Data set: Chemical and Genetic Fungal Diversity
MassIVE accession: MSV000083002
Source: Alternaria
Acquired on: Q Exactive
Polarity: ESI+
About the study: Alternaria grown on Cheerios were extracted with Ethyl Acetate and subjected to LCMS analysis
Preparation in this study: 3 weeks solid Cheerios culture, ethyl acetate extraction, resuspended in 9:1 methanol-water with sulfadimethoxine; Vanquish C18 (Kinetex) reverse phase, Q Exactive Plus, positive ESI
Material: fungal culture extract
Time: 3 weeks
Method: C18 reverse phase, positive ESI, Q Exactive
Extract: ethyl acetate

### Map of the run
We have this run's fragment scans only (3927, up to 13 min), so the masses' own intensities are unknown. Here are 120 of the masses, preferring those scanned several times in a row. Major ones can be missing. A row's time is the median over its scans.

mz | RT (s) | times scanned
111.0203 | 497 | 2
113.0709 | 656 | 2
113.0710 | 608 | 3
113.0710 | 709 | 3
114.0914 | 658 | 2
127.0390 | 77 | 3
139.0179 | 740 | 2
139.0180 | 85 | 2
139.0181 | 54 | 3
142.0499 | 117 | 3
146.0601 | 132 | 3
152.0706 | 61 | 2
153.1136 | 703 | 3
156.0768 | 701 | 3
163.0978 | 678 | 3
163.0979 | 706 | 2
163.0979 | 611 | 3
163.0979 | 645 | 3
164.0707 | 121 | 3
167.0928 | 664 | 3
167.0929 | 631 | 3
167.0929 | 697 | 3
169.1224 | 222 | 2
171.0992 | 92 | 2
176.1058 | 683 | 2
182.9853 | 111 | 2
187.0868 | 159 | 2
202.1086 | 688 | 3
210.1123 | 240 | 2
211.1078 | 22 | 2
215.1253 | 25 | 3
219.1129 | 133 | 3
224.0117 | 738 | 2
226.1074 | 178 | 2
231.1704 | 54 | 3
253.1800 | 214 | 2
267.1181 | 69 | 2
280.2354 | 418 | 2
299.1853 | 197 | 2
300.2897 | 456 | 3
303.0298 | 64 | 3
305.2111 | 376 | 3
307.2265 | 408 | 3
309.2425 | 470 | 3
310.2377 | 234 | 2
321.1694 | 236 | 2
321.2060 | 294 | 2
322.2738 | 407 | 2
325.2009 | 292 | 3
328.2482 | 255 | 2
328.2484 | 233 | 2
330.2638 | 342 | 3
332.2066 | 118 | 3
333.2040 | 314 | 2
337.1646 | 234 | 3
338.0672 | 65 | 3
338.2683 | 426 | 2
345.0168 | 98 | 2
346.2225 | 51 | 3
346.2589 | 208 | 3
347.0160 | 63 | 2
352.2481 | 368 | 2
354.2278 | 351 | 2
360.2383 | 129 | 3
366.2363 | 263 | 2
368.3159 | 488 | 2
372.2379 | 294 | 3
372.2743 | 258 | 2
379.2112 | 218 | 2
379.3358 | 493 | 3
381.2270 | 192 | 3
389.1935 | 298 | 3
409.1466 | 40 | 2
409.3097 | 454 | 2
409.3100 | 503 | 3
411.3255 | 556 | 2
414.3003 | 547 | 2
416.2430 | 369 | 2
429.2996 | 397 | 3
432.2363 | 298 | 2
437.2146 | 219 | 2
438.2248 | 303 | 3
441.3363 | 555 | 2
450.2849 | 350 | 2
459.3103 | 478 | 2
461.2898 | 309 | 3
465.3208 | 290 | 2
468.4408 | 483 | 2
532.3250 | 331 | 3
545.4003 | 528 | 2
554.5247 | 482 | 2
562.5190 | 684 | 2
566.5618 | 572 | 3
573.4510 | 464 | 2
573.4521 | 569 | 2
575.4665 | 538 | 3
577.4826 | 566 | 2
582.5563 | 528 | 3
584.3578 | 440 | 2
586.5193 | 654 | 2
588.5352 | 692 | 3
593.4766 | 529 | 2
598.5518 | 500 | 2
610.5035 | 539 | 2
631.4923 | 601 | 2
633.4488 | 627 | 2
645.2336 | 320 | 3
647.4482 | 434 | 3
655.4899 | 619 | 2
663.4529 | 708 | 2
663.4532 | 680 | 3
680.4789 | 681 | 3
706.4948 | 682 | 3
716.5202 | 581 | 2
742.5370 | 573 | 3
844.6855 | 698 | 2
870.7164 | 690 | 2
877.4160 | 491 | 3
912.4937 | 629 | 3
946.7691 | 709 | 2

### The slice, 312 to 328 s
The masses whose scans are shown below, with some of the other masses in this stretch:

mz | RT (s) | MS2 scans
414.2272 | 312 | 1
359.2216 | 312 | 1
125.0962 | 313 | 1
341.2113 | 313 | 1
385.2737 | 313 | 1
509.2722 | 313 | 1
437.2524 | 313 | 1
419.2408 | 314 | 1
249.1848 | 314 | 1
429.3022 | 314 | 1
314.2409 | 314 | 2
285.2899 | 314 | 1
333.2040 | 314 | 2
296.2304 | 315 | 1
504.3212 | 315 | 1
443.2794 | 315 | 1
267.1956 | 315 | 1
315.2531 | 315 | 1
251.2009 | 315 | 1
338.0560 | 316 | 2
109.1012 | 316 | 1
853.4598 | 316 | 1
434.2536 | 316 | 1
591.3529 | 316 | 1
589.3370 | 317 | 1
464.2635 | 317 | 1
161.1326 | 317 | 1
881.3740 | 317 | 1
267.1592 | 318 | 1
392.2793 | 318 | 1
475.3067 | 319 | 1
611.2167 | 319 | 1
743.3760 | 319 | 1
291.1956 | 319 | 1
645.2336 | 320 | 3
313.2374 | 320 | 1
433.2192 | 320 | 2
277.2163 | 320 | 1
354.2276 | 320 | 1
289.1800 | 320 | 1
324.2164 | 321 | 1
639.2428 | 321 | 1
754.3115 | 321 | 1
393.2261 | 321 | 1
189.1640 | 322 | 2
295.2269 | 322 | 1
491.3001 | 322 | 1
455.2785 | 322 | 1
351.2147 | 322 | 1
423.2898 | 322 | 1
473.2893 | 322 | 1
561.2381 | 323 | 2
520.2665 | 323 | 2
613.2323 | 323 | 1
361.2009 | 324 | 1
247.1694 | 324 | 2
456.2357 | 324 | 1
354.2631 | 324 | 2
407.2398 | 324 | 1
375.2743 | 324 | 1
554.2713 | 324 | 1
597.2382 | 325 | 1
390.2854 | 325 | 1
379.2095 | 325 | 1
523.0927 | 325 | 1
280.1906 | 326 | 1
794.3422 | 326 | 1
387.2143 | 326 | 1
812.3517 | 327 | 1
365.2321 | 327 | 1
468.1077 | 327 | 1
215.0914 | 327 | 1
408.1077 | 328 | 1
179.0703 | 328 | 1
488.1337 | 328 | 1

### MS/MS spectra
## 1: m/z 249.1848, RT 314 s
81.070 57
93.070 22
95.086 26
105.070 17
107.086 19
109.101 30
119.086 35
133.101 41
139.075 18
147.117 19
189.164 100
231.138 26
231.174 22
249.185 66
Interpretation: The ion is C16H25O2+.
Assigned peaks:
- m/z 249.185 precursor
- m/z 231.174 C16H23O+ (loss of H2O)
- m/z 189.164 C14H21+ (loss of C2H4O2)
- m/z 139.075 C8H11O2+ (loss of C8H14)
- m/z 119.086 C9H11+ (loss of C7H14O2)
- m/z 109.101 C8H13+ (loss of C8H12O2)
- m/z 107.086 C8H11+ (loss of C8H14O2)
- m/z 105.070 C8H9+ (loss of C8H16O2)
- m/z 95.086 C7H11+ (loss of C9H14O2)
- m/z 93.070 C7H9+ (loss of C9H16O2)
- m/z 81.070 C6H9+ (loss of C10H16O2)

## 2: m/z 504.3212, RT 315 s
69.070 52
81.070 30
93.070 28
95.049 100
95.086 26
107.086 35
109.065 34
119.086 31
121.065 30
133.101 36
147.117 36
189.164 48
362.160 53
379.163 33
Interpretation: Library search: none. No confident formula. Fragments with one fitting formula: 121.065 C8H9O+, 119.086 C9H11+, 109.065 C7H9O+, 107.086 C8H11+, 95.086 C7H11+, 95.049 C6H7O+, 93.070 C7H9+, 81.070 C6H9+, 69.070 C5H9+.

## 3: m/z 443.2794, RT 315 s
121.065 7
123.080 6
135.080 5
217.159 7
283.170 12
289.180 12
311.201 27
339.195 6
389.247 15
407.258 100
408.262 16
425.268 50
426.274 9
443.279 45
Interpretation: The ion is C27H39O5+.
Assigned peaks:
- m/z 443.279 precursor
- m/z 425.268 C27H37O4+ (loss of H2O)
- m/z 407.258 C27H35O3+ (loss of 2 H2O)
- m/z 389.247 C27H33O2+ (loss of 3 H2O)
- m/z 339.195 C22H27O3+ (loss of C5H12O2)
- m/z 311.201 C21H27O2+ (loss of C6H12O3)
- m/z 289.180 C18H25O3+ (loss of C9H14O2)
- m/z 283.170 C19H23O2+ (loss of C8H16O3)
- m/z 217.159 C15H21O+
- m/z 135.080 C9H11O+
- m/z 123.080 C8H11O+
- m/z 121.065 C8H9O+

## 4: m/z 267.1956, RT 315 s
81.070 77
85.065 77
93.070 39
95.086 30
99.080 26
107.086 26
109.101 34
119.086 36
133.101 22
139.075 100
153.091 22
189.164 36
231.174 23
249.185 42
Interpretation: The ion is C16H27O3+.
Assigned peaks:
- m/z 249.185 C16H25O2+ (loss of H2O)
- m/z 231.174 C16H23O+ (loss of 2 H2O)
- m/z 189.164 C14H21+ (loss of C2H6O3)
- m/z 153.091 C9H13O2+ (loss of C7H14O)
- m/z 139.075 C8H11O2+ (loss of C8H16O)
- m/z 119.086 C9H11+ (loss of C7H16O3)
- m/z 109.101 C8H13+ (loss of C8H14O3)
- m/z 107.086 C8H11+ (loss of C8H16O3)
- m/z 99.080 C6H11O+ (loss of C10H16O2)
- m/z 95.086 C7H11+ (loss of C9H16O3)
- m/z 93.070 C7H9+ (loss of C9H18O3)
- m/z 85.065 C5H9O+ (loss of C11H18O2)
- m/z 81.070 C6H9+ (loss of C10H18O3)

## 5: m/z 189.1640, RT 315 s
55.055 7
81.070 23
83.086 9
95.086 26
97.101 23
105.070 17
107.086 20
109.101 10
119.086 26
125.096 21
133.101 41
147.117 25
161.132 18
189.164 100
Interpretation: The ion is C14H21+.
Assigned peaks:
- m/z 189.164 precursor
- m/z 161.132 C12H17+ (loss of C2H4)
- m/z 119.086 C9H11+ (loss of C5H10)
- m/z 109.101 C8H13+ (loss of C6H8)
- m/z 107.086 C8H11+ (loss of C6H10)
- m/z 105.070 C8H9+ (loss of C6H12)
- m/z 97.101 C7H13+ (loss of C7H8)
- m/z 95.086 C7H11+ (loss of C7H10)
- m/z 83.086 C6H11+ (loss of C8H10)
- m/z 81.070 C6H9+ (loss of C8H12)
- m/z 55.055 C4H7+ (loss of C10H14)

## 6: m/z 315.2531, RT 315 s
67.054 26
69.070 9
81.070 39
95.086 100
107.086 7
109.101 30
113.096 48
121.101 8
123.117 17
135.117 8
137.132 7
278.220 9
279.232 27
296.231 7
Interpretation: Likely formula C18H34O4 ([M+H]+, ion C18H35O4+). Class: Fatty Acyls.
Assigned peaks:
- m/z 279.232 C18H31O2+ (loss of 2 H2O)
- m/z 137.132 C10H17+ (loss of C8H18O4)
- m/z 123.117 C9H15+ (loss of C9H20O4)
- m/z 113.096 C7H13O+
- m/z 109.101 C8H13+
- m/z 107.086 C8H11+
- m/z 95.086 C7H11+
- m/z 81.070 C6H9+
- m/z 69.070 C5H9+
- m/z 67.054 C5H7+

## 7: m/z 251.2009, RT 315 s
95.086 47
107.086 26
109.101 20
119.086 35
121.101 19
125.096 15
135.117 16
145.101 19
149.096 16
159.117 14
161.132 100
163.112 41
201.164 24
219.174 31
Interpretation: Likely formula C16H26O2 ([M+H]+, ion C16H27O2+).
Chance of each structure for C16H26O2 [M+H]+:
- 0.06 COC1CCC2(C)CC(C)(C)C3C(C)CC(=O)C132
- 0.04 1-methoxy-4,4,8-trimethyltricyclo[6.3.1.02,5]dodecan-10-one, COC12CC(=O)CC(C)(CCC3C1CC3(C)C)C2
- 0.03 COC12CCC3=CCCC(C)C3(C)C1C(C)CO2
- 0.03 COC(C)(C)C1CCC2=CC(=O)CC(C)C2(C)C1
- 0.84 something else
Assigned peaks:
- m/z 219.174 C15H23O+ (loss of CH4O)
- m/z 201.164 C15H21+
- m/z 163.112 C11H15O+ (loss of C5H12O)
- m/z 161.132 C12H17+ (loss of C4H10O2)
- m/z 149.096 C10H13O+ (loss of C6H14O)
- m/z 125.096 C8H13O+ (loss of C8H14O)
- m/z 119.086 C9H11+ (loss of C7H16O2)
- m/z 109.101 C8H13+ (loss of C8H14O2)
- m/z 107.086 C8H11+ (loss of C8H16O2)
- m/z 95.086 C7H11+ (loss of C9H16O2)

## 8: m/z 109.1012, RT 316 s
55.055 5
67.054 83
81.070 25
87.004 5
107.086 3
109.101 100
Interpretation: The ion is C8H13+.
Assigned peaks:
- m/z 109.101 precursor
- m/z 81.070 C6H9+ (loss of C2H4)
- m/z 67.054 C5H7+ (loss of C3H6)
- m/z 55.055 C4H7+ (loss of C4H6)

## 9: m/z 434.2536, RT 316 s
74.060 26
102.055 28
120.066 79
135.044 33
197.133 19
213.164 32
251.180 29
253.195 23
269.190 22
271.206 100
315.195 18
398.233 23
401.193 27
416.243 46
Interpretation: Likely formula C24H35NO6 ([M+H]+, ion C24H36NO6+).
Assigned peaks:
- m/z 416.243 C24H34NO5+ (loss of H2O)
- m/z 398.233 C24H32NO4+ (loss of 2 H2O)
- m/z 315.195 C20H27O3+ (loss of C4H9NO3)
- m/z 271.206 C19H27O+ (loss of C5H9NO5)
- m/z 269.190 C19H25O+ (loss of C5H11NO5)
- m/z 253.195 C19H25+ (loss of C5H11NO6)
- m/z 251.180 C19H23+ (loss of C5H13NO6)
- m/z 213.164 C16H21+
- m/z 197.133 C15H17+
- m/z 135.044 C8H7O2+
- m/z 120.066 C4H10NO3+
- m/z 102.055 C4H8NO2+
- m/z 74.060 C3H8NO+

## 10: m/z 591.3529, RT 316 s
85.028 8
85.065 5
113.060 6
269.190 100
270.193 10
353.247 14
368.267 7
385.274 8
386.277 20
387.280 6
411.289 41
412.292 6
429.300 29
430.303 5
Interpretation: Likely formula C33H50O9 ([M+H]+, ion C33H51O9+).
Assigned peaks:
- m/z 429.300 C27H41O4+ (loss of C6H10O5)
- m/z 411.289 C27H39O3+ (loss of C6H12O6)
- m/z 385.274 C25H37O3+
- m/z 353.247 C24H33O2+
- m/z 269.190 C19H25O+
- m/z 113.060 C6H9O2+
- m/z 85.065 C5H9O+
- m/z 85.028 C4H5O2+

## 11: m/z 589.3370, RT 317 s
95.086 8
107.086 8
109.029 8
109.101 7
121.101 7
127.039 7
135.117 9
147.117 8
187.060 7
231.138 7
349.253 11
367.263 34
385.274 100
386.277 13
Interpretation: Likely formula C33H48O9 ([M+H]+, ion C33H49O9+).
Assigned peaks:
- m/z 385.274 C25H37O3+
- m/z 367.263 C25H35O2+
- m/z 349.253 C25H33O+
- m/z 231.138 C15H19O2+
- m/z 187.060 C8H11O5+
- m/z 127.039 C6H7O3+
- m/z 109.101 C8H13+
- m/z 109.029 C6H5O2+
- m/z 107.086 C8H11+
- m/z 95.086 C7H11+

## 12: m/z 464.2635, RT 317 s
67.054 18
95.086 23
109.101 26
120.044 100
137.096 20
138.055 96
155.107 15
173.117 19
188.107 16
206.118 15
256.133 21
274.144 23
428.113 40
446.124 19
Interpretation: Ion formula probably C25H38NO7+.
Assigned peaks:
- m/z 274.144 C16H20NO3+ (loss of C9H18O4)
- m/z 256.133 C16H18NO2+
- m/z 206.118 C12H16NO2+
- m/z 188.107 C12H14NO+
- m/z 173.117 C9H17O3+
- m/z 155.107 C9H15O2+
- m/z 138.055 C7H8NO2+
- m/z 137.096 C9H13O+
- m/z 120.044 C7H6NO+
- m/z 109.101 C8H13+
- m/z 95.086 C7H11+
- m/z 67.054 C5H7+

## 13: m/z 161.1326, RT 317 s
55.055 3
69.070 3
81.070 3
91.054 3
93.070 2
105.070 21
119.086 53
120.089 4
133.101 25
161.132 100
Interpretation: The ion is C12H17+.
Assigned peaks:
- m/z 161.132 precursor
- m/z 119.086 C9H11+ (loss of C3H6)
- m/z 105.070 C8H9+ (loss of C4H8)
- m/z 93.070 C7H9+ (loss of C5H8)
- m/z 91.054 C7H7+ (loss of C5H10)
- m/z 81.070 C6H9+ (loss of C6H8)
- m/z 69.070 C5H9+ (loss of C7H8)
- m/z 55.055 C4H7+ (loss of C8H10)

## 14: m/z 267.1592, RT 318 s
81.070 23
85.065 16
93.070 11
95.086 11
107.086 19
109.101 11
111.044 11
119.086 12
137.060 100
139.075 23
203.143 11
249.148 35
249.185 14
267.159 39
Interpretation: The ion is C15H23O4+.
Assigned peaks:
- m/z 267.159 precursor
- m/z 249.148 C15H21O3+ (loss of H2O)
- m/z 203.143 C14H19O+ (loss of CH2O2 + H2O)
- m/z 139.075 C8H11O2+ (loss of C7H12O2)
- m/z 137.060 C8H9O2+ (loss of C7H14O2)
- m/z 119.086 C9H11+ (loss of C6H12O4)
- m/z 111.044 C6H7O2+ (loss of C9H16O2)
- m/z 109.101 C8H13+ (loss of C7H10O4)
- m/z 107.086 C8H11+ (loss of C7H12O4)
- m/z 95.086 C7H11+ (loss of C8H12O4)
- m/z 93.070 C7H9+ (loss of C8H14O4)
- m/z 85.065 C5H9O+ (loss of C10H14O3)
- m/z 81.070 C6H9+ (loss of C9H14O4)

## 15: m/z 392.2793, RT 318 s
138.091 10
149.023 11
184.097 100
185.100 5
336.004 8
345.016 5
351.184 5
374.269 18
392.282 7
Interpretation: Ion formula probably C23H38NO4+.
Assigned peaks:
- m/z 392.282 precursor
- m/z 374.269 C23H36NO3+ (loss of H2O)
- m/z 184.097 C9H14NO3+
- m/z 149.023 C8H5O3+
- m/z 138.091 C8H12NO+

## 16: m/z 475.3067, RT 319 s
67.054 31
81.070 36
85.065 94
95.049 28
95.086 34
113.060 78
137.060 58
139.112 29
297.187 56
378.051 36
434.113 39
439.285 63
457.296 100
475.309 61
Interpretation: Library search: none. Formula candidates: C29H39N4O2+, score 0.37. Losses from the precursor: H2O to 457.296, 2 H2O to 439.285. Fragments with one fitting formula: 139.112 C9H15O+, 137.060 C8H9O2+, 113.060 C6H9O2+, 95.086 C7H11+, 95.049 C6H7O+, 85.065 C5H9O+, 81.070 C6H9+, 67.054 C5H7+.

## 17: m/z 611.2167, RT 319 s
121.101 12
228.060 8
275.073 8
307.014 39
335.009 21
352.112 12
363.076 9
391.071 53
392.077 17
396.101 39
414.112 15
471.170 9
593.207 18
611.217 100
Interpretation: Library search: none. Formula candidates: C30H35N4O8S+, score 0.27. Losses from the precursor: H2O to 593.207.

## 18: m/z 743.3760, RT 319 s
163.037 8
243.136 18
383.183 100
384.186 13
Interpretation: Ion formula probably C42H56NaO10+.
Assigned peaks:
- m/z 383.183 C21H28NaO5+
- m/z 243.136 C14H20NaO2+
- m/z 163.037 C7H8NaO3+

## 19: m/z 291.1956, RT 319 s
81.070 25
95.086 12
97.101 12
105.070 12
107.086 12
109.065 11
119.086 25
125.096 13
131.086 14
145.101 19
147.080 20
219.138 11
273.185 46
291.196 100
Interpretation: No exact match. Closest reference: FA 18:2;O3 ([M+H-2H2O]+ 293.2111), shifted by -2.0157 (-H2). (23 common, 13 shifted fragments) That gives C18H27O3+. The formula is firmer than the structure.
Assigned peaks:
- m/z 291.196 precursor
- m/z 273.185 C18H25O2+ (loss of H2O)
- m/z 147.080 C10H11O+ (loss of C8H16O2)
- m/z 145.101 C11H13+ (loss of C7H14O3)
- m/z 131.086 C10H11+ (loss of C8H16O3)
- m/z 125.096 C8H13O+ (loss of C10H14O2)
- m/z 119.086 C9H11+ (loss of C9H16O3)
- m/z 109.065 C7H9O+ (loss of C11H18O2)
- m/z 107.086 C8H11+ (loss of C10H16O3)
- m/z 105.070 C8H9+ (loss of C10H18O3)
- m/z 97.101 C7H13+ (loss of C11H14O3)
- m/z 95.086 C7H11+ (loss of C11H16O3)
- m/z 81.070 C6H9+

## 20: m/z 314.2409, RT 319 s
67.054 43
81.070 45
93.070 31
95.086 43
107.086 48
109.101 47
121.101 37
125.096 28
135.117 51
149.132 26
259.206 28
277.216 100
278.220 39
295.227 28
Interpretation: The ion is C18H33O4+. The selected precursor is its M+1 isotope peak.

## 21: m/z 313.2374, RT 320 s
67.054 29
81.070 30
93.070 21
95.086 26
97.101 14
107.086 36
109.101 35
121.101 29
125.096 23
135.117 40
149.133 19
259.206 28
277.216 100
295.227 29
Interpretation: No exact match. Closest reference: FA 18:2;O3 ([M+H-H2O]+ 311.2217), shifted by +2.0157 (+H2). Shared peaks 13, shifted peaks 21. That gives C18H33O4+. Probably two more hydrogens (a reduced form); the site is not known. The link is tentative.
Assigned peaks:
- m/z 295.227 C18H31O3+ (loss of H2O)
- m/z 277.216 C18H29O2+ (loss of 2 H2O)
- m/z 259.206 C18H27O+ (loss of 3 H2O)
- m/z 149.133 C11H17+ (loss of C7H16O4)
- m/z 125.096 C8H13O+ (loss of C10H20O3)
- m/z 109.101 C8H13+
- m/z 107.086 C8H11+
- m/z 97.101 C7H13+
- m/z 95.086 C7H11+
- m/z 93.070 C7H9+
- m/z 81.070 C6H9+
- m/z 67.054 C5H7+

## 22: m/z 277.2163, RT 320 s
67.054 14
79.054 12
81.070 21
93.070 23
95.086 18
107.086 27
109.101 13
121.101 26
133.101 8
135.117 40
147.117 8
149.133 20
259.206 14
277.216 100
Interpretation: The ion is C18H29O2+.
Assigned peaks:
- m/z 277.216 precursor
- m/z 259.206 C18H27O+ (loss of H2O)
- m/z 149.133 C11H17+ (loss of C7H12O2)
- m/z 109.101 C8H13+ (loss of C10H16O2)
- m/z 107.086 C8H11+ (loss of C10H18O2)
- m/z 95.086 C7H11+ (loss of C11H18O2)
- m/z 93.070 C7H9+ (loss of C11H20O2)
- m/z 81.070 C6H9+ (loss of C12H20O2)
- m/z 79.054 C6H7+ (loss of C12H22O2)
- m/z 67.054 C5H7+

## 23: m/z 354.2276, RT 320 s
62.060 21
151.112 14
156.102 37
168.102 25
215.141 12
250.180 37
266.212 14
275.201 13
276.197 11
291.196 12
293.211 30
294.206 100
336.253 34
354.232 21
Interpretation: Likely formula C19H31NO5 ([M+H]+, ion C19H32NO5+).
Assigned peaks:
- m/z 354.232 precursor
- m/z 294.206 C17H28NO3+ (loss of C2H4O2)
- m/z 293.211 C18H29O3+ (loss of CH3NO2)
- m/z 291.196 C18H27O3+ (loss of CH5NO2)
- m/z 276.197 C17H26NO2+ (loss of C2H6O3)
- m/z 275.201 C18H27O2+ (loss of CH5NO3)
- m/z 266.212 C16H28NO2+ (loss of C3H4O3)
- m/z 250.180 C15H24NO2+ (loss of C4H8O3)
- m/z 168.102 C9H14NO2+ (loss of C10H18O3)
- m/z 156.102 C8H14NO2+ (loss of C11H18O3)
- m/z 151.112 C10H15O+
- m/z 62.060 C2H8NO+

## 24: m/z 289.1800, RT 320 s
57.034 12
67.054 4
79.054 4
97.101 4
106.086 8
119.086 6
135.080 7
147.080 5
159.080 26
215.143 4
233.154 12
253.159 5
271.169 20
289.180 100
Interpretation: The ion is C18H25O3+. Possibly formed in the source.
Assigned peaks:
- m/z 289.180 precursor
- m/z 271.169 C18H23O2+ (loss of H2O)
- m/z 253.159 C18H21O+ (loss of 2 H2O)
- m/z 233.154 C15H21O2+ (loss of C3H4O)
- m/z 215.143 C15H19O+ (loss of C3H6O2)
- m/z 159.080 C11H11O+ (loss of C7H14O2)
- m/z 147.080 C10H11O+ (loss of C8H14O2)
- m/z 135.080 C9H11O+ (loss of C9H14O2)
- m/z 119.086 C9H11+ (loss of C9H14O3)
- m/z 97.101 C7H13+ (loss of C11H12O3)
- m/z 79.054 C6H7+
- m/z 67.054 C5H7+
- m/z 57.034 C3H5O+

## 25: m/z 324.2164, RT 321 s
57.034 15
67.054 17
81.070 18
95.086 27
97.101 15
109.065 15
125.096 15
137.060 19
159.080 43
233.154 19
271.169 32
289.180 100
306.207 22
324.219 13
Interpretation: The ion is C18H30NO4+.
Assigned peaks:
- m/z 324.219 precursor
- m/z 306.207 C18H28NO3+ (loss of H2O)
- m/z 289.180 C18H25O3+ (loss of H2O + NH3)
- m/z 271.169 C18H23O2+ (loss of 2 H2O + NH3)
- m/z 233.154 C15H21O2+ (loss of C3H9NO2)
- m/z 159.080 C11H11O+
- m/z 137.060 C8H9O2+ (loss of C10H21NO2)
- m/z 125.096 C8H13O+ (loss of C10H17NO3)
- m/z 109.065 C7H9O+
- m/z 97.101 C7H13+
- m/z 95.086 C7H11+
- m/z 81.070 C6H9+
- m/z 67.054 C5H7+
- m/z 57.034 C3H5O+

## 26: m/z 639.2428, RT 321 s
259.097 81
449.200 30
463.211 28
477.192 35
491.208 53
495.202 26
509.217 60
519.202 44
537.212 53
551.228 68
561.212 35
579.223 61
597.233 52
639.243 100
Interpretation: Level 3: C34H38O12 | [M+H]+ | C1=C2C(=O)C(C)(OC(C)=O)C(=O)C(=C3C(=O)C(C)(OC(C)=O)C(=O)C4=COC5(CCCC(C)O5)CC43)C2=CC2(CCCC(C)O2)O1 or isomer.
Assigned peaks:
- m/z 639.243 precursor
- m/z 597.233 C32H37O11+ (loss of C2H2O)
- m/z 579.223 C32H35O10+ (loss of C2H4O2)
- m/z 561.212 C32H33O9+ (loss of C2H6O3)
- m/z 551.228 C31H35O9+ (loss of C3H4O3)
- m/z 537.212 C30H33O9+ (loss of C4H6O3)
- m/z 519.202 C30H31O8+ (loss of C4H8O4)
- m/z 509.217 C29H33O8+ (loss of C5H6O4)
- m/z 495.202 C28H31O8+ (loss of C6H8O4)
- m/z 491.208 C29H31O7+ (loss of C5H8O5)
- m/z 477.192 C28H29O7+ (loss of C6H10O5)
- m/z 463.211 C28H31O6+ (loss of C6H8O6)
- m/z 259.097 C15H15O4+

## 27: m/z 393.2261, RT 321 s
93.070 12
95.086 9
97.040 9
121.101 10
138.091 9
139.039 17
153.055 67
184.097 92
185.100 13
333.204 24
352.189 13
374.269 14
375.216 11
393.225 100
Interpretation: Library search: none. No confident formula. Losses from the precursor: H2O to 375.216. Fragments with one fitting formula: 153.055 C8H9O3+, 139.039 C7H7O3+, 138.091 C8H12NO+, 97.040 C4H5N2O+, 95.086 C7H11+, 93.070 C7H9+.

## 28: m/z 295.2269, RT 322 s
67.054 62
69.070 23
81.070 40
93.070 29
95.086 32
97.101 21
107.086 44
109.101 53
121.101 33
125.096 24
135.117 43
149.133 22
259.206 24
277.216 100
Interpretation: The ion is C18H31O3+.
Assigned peaks:
- m/z 277.216 C18H29O2+ (loss of H2O)
- m/z 259.206 C18H27O+ (loss of 2 H2O)
- m/z 149.133 C11H17+ (loss of C7H14O3)
- m/z 125.096 C8H13O+ (loss of C10H18O2)
- m/z 109.101 C8H13+ (loss of C10H18O3)
- m/z 107.086 C8H11+ (loss of C10H20O3)
- m/z 97.101 C7H13+ (loss of C11H18O3)
- m/z 95.086 C7H11+
- m/z 93.070 C7H9+
- m/z 81.070 C6H9+
- m/z 69.070 C5H9+
- m/z 67.054 C5H7+

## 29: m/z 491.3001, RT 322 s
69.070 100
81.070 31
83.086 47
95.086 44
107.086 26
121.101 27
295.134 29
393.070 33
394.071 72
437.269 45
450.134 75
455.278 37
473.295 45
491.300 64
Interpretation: The ion is C28H43O7+.
Assigned peaks:
- m/z 491.300 precursor
- m/z 437.269 C28H37O4+ (loss of 3 H2O)
- m/z 107.086 C8H11+
- m/z 95.086 C7H11+
- m/z 83.086 C6H11+
- m/z 81.070 C6H9+
- m/z 69.070 C5H9+

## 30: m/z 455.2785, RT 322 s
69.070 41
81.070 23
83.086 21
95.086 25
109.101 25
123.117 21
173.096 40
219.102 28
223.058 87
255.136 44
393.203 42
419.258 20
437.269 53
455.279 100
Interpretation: Ion formula probably C28H39O5+.
Assigned peaks:
- m/z 455.279 precursor
- m/z 437.269 C28H37O4+ (loss of H2O)
- m/z 419.258 C28H35O3+ (loss of 2 H2O)
- m/z 219.102 C13H15O3+
- m/z 173.096 C12H13O+
- m/z 123.117 C9H15+
- m/z 109.101 C8H13+
- m/z 95.086 C7H11+
- m/z 83.086 C6H11+
- m/z 81.070 C6H9+
- m/z 69.070 C5H9+

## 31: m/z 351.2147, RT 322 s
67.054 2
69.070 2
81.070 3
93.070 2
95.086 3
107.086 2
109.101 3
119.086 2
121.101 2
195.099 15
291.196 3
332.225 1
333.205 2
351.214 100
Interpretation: Likely formula C18H32O5 ([M+Na]+, ion C18H32NaO5+). Class: Fatty Acyls.
Assigned peaks:
- m/z 351.214 precursor
- m/z 291.196 C18H27O3+
- m/z 195.099 C9H16NaO3+ (loss of C9H16O2)
- m/z 119.086 C9H11+
- m/z 109.101 C8H13+
- m/z 107.086 C8H11+
- m/z 95.086 C7H11+
- m/z 93.070 C7H9+
- m/z 81.070 C6H9+
- m/z 69.070 C5H9+
- m/z 67.054 C5H7+

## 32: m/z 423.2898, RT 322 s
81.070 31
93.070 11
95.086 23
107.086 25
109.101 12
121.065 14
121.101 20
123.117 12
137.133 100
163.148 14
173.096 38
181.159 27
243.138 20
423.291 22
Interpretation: Ion formula probably C28H39O3+.
Assigned peaks:
- m/z 423.291 precursor
- m/z 243.138 C16H19O2+ (loss of C12H20O)
- m/z 181.159 C12H21O+
- m/z 173.096 C12H13O+
- m/z 163.148 C12H19+
- m/z 137.133 C10H17+
- m/z 123.117 C9H15+
- m/z 121.065 C8H9O+
- m/z 109.101 C8H13+
- m/z 107.086 C8H11+
- m/z 95.086 C7H11+
- m/z 93.070 C7H9+
- m/z 81.070 C6H9+

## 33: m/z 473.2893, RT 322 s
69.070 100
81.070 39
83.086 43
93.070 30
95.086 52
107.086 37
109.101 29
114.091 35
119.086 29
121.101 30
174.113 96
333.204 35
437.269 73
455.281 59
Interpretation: The ion is C28H41O6+.
Assigned peaks:
- m/z 455.281 C28H39O5+ (loss of H2O)
- m/z 437.269 C28H37O4+ (loss of 2 H2O)
- m/z 119.086 C9H11+
- m/z 109.101 C8H13+
- m/z 107.086 C8H11+
- m/z 95.086 C7H11+
- m/z 93.070 C7H9+
- m/z 83.086 C6H11+
- m/z 81.070 C6H9+
- m/z 69.070 C5H9+

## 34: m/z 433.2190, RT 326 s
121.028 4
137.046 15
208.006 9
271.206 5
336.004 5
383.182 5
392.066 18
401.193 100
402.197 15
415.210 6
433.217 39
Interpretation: Likely formula C22H34O7 ([M+Na]+, ion C22H34NaO7+).
Assigned peaks:
- m/z 433.217 precursor
- m/z 415.210 C22H32NaO6+ (loss of H2O)
- m/z 401.193 C21H30NaO6+ (loss of CH4O)
- m/z 271.206 C19H27O+ (loss of C3H7NaO6)
- m/z 121.028 C7H5O2+

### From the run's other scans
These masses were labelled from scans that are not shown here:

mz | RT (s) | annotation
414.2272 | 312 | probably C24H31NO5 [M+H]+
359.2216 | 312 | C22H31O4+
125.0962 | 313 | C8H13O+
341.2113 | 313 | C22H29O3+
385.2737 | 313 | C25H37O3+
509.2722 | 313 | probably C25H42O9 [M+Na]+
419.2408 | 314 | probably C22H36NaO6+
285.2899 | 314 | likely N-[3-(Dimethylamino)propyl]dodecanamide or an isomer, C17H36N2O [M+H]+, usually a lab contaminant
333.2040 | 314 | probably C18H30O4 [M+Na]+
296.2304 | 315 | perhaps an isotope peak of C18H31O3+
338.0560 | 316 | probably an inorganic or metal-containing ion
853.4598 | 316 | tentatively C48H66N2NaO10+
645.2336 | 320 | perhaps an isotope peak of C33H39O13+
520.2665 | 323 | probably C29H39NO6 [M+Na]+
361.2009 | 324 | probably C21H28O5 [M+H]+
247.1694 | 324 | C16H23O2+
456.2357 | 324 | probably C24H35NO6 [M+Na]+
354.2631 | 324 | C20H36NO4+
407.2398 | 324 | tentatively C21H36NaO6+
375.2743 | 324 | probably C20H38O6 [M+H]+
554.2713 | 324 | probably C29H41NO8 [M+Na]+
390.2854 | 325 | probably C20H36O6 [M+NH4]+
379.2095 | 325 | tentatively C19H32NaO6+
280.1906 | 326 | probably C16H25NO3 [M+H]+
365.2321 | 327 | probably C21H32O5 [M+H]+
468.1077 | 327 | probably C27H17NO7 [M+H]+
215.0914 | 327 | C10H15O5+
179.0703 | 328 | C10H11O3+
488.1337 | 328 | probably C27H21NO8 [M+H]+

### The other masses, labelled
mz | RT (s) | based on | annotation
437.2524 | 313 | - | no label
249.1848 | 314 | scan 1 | C16H25O2+
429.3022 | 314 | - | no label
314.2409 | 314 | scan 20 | perhaps an isotope peak of C18H33O4+
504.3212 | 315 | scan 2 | no label
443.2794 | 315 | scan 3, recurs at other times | C27H39O5+ (perhaps background, or a peak's tail)
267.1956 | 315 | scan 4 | C16H27O3+
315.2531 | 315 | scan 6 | probably C18H34O4 [M+H]+
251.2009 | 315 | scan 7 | probably C16H26O2 [M+H]+
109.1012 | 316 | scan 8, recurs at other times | C8H13+ (perhaps background, or a peak's tail)
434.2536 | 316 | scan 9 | probably C24H35NO6 [M+H]+
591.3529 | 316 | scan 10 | probably C33H50O9 [M+H]+
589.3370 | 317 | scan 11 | probably C33H48O9 [M+H]+
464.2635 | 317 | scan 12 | tentatively C25H38NO7+
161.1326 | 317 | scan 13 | C12H17+
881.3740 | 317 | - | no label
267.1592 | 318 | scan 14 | C15H23O4+
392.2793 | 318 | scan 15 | tentatively C23H38NO4+
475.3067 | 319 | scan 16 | no label
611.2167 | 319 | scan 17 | no label
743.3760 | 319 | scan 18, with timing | probably [2M+Na]+ of the molecule that gives 361.2009 (C21H28O5)
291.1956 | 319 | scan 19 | C18H27O3+
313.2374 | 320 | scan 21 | C18H33O4+
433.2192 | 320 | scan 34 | probably C22H34O7 [M+Na]+
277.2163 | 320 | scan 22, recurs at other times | C18H29O2+ (perhaps background, or a peak's tail)
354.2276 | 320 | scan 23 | probably C19H31NO5 [M+H]+
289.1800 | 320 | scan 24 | C18H25O3+
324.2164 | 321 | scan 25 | C18H30NO4+
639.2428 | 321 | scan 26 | tentatively CC(=O)OC1(C)C(=O)C2=COC3(C=C2C(=C2C(=O)C(C)(OC(C)=O)C(=O)C4=COC5(CCCC(C)O5)CC42)C1=O)CCCC(C)O3 or an isomer, C34H38O12 [M+H]+
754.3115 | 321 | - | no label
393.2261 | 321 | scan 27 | no label
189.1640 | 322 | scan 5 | C14H21+
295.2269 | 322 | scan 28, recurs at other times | C18H31O3+ (perhaps background, or a peak's tail)
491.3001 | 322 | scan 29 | C28H43O7+
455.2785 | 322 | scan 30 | tentatively C28H39O5+
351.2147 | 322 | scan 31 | probably C18H32O5 [M+Na]+
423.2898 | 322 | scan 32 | tentatively C28H39O3+
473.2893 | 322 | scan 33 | C28H41O6+
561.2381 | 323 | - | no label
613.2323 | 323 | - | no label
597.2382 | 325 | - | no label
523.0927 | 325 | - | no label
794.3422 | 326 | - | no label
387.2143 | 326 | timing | probably [M+Na]+ of the molecule that gives 365.2321 (C21H32O5)
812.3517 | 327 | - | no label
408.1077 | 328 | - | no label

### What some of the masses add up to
- At 324 s, 2 masses probably come from one molecule, C21H28O5: 361.2009 [M+H]+ and 743.3760 [2M+Na]+.
- At 327 s, 2 masses probably come from one molecule, C21H32O5: 365.2321 [M+H]+ and 387.2143 [M+Na]+.